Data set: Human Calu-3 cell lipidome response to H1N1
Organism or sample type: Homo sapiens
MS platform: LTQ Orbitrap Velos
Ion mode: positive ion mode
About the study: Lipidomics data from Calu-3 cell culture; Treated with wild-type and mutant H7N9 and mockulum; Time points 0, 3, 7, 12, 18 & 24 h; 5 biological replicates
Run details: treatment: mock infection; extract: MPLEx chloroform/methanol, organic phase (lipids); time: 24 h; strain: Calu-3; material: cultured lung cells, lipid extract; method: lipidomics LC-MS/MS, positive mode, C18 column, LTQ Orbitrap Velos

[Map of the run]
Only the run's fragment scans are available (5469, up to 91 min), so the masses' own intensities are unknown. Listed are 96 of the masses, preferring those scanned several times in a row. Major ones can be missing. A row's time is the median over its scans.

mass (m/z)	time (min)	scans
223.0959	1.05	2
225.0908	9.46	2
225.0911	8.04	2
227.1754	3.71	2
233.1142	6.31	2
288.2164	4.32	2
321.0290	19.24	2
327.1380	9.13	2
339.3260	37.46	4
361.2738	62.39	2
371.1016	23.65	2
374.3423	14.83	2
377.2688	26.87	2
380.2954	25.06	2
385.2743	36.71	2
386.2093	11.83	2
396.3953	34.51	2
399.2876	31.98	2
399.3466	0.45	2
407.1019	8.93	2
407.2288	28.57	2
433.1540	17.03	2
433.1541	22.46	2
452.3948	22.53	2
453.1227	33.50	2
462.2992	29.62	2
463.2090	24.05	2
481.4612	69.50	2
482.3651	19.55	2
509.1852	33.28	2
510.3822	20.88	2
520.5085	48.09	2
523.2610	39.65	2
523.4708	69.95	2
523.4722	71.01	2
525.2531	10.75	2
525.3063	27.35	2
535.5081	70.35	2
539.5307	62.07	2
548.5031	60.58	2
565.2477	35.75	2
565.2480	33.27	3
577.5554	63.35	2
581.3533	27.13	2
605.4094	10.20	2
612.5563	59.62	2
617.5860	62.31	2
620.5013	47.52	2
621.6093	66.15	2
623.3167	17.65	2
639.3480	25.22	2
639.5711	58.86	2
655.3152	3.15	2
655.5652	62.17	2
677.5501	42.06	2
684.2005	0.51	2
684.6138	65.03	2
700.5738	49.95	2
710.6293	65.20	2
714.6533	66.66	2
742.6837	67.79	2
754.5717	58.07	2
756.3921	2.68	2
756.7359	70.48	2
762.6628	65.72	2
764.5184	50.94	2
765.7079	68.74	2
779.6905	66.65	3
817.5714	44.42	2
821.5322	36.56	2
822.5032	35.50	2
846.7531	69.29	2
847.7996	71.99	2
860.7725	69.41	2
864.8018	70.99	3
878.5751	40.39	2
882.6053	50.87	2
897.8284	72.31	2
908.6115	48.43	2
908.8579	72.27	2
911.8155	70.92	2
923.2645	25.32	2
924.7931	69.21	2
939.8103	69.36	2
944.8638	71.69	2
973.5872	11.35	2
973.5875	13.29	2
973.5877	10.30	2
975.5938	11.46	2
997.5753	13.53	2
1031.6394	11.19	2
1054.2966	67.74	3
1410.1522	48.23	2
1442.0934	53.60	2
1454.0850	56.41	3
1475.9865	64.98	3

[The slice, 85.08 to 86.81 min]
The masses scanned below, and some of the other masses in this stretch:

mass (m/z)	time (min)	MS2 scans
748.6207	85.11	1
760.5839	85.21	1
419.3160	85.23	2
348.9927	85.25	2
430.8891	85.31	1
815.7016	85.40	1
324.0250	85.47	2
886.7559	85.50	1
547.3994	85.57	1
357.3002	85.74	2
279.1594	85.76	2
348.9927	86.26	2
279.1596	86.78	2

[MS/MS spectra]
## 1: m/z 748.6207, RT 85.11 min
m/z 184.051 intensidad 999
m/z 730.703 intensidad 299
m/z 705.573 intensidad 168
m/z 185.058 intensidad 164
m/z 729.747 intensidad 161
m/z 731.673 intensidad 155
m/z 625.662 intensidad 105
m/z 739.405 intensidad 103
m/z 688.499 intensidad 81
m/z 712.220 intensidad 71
Probably PC O-34:0, C42H86NO7P, as [M+H]+.

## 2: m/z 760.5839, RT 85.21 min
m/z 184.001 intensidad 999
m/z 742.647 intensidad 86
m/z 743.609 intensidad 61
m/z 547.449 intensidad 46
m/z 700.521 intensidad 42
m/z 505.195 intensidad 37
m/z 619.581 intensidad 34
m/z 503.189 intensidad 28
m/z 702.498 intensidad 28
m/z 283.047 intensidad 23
Tentatively the lipid PC 34:1 (C42H82NO8P, [M+H]+).

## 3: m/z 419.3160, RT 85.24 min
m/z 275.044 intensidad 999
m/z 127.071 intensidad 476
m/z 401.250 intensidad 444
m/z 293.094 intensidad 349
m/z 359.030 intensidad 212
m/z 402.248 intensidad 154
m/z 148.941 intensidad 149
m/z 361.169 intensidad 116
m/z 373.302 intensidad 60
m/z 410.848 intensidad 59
Best ion formula, uncertain: C26H43O4+. A better scan would help confirm this. Much of the strong signal is not assigned to this ion.

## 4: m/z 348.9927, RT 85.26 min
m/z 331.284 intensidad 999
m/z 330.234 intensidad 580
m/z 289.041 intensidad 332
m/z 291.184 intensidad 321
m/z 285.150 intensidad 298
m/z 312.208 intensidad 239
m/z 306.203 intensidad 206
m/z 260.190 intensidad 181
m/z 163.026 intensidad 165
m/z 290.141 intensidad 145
Reads as inorganic or metal-containing ion. A better scan would help confirm this.

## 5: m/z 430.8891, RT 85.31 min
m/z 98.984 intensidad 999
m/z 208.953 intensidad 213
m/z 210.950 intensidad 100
Reads as inorganic or metal-containing ion.

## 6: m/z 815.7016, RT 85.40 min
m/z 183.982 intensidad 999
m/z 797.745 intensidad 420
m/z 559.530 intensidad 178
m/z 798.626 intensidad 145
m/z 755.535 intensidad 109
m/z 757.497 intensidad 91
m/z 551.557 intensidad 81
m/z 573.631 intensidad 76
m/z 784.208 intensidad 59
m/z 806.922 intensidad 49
Best ion formula, uncertain: C47H96N2O6P+. A better scan would help confirm this.

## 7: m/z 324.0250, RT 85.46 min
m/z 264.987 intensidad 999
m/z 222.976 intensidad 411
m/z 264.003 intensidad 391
Losses from the precursor: C2H4O2 to 264.003. Candidate ion formulas, none certain: C8H16KNO8P+, score 0.10.

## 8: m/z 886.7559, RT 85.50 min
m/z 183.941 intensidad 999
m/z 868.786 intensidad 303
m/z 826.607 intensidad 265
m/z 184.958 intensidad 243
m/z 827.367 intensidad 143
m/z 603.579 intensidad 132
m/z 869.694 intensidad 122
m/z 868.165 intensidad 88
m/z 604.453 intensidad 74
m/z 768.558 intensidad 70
Best ion formula, uncertain: C52H103NO7P+. The selected precursor is its M+2 isotope peak.

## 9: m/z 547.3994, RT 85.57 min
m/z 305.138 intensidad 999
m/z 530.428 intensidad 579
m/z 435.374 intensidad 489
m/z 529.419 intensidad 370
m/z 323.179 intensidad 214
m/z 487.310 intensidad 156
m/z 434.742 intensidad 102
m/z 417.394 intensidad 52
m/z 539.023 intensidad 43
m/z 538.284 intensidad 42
Best ion formula, uncertain: C33H55O6+. Much of the strong signal is not assigned to this ion.

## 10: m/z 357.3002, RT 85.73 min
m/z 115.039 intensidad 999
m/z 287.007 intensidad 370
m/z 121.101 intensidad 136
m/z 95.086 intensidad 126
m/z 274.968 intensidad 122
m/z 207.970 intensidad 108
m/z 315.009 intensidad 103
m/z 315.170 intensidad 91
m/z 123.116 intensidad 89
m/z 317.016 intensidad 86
Assigned ions: 123.116 C9H15+, 121.101 C9H13+, 115.039 C5H7O3+, 95.086 C7H11+. Ion formula C21H41O4+; adduct and structure open.

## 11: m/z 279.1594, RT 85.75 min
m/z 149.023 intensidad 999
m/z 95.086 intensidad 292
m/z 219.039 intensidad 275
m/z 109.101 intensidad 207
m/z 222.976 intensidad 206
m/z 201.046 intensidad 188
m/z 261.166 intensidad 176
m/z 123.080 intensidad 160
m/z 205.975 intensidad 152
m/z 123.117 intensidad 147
Ion formula C16H23O4+; adduct and structure open.
Structure candidates for C16H22O4 [M+H]+, most likely first:
  Dibutyl phthalate, CCCCOC(=O)c1ccccc1C(=O)OCCCC 10%
  Octyl hydrogen phthalate, CCCCCCCCOC(=O)c1ccccc1C(=O)O 3%
  not listed 87%

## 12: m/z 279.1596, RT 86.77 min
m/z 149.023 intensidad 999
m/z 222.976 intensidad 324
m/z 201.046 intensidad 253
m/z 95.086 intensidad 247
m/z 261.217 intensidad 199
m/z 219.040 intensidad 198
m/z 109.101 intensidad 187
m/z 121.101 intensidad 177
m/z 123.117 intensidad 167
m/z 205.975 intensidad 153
Ion formula C16H23O4+; adduct and structure open.
Structure candidates for C16H22O4 [M+H]+, most likely first:
  Dibutyl phthalate, CCCCOC(=O)c1ccccc1C(=O)OCCCC 10%
  Octyl hydrogen phthalate, CCCCCCCCOC(=O)c1ccccc1C(=O)O 3%
  Diisobutyl phthalate, CC(C)COC(=O)c1ccccc1C(=O)OCC(C)C 3%
  not listed 84%

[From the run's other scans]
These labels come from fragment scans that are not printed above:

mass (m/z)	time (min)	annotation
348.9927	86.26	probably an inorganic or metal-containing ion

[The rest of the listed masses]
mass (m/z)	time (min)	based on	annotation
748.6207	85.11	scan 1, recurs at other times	likely PC O-34:0, C42H86NO7P [M+H]+ (perhaps background, or a peak's tail)
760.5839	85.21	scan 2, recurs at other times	tentatively PC 34:1, C42H82NO8P [M+H]+ (perhaps background, or a peak's tail)
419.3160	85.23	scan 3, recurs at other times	tentatively C26H43O4+ (the spectrum may be mixed) (perhaps background, or a peak's tail)
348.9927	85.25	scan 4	probably an inorganic or metal-containing ion
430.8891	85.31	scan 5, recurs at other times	probably an inorganic or metal-containing ion (perhaps background, or a peak's tail)
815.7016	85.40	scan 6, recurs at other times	tentatively C47H96N2O6P+ (perhaps background, or a peak's tail)
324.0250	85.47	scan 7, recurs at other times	unlabelled (perhaps background, or a peak's tail)
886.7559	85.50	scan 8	perhaps an isotope peak of C52H103NO7P+
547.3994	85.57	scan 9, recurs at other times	tentatively C33H55O6+ (the spectrum may be mixed) (perhaps background, or a peak's tail)
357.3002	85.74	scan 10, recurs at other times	C21H41O4+ (perhaps background, or a peak's tail)
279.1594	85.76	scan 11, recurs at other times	C16H23O4+ (perhaps background, or a peak's tail)
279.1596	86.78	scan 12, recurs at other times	C16H23O4+ (perhaps background, or a peak's tail)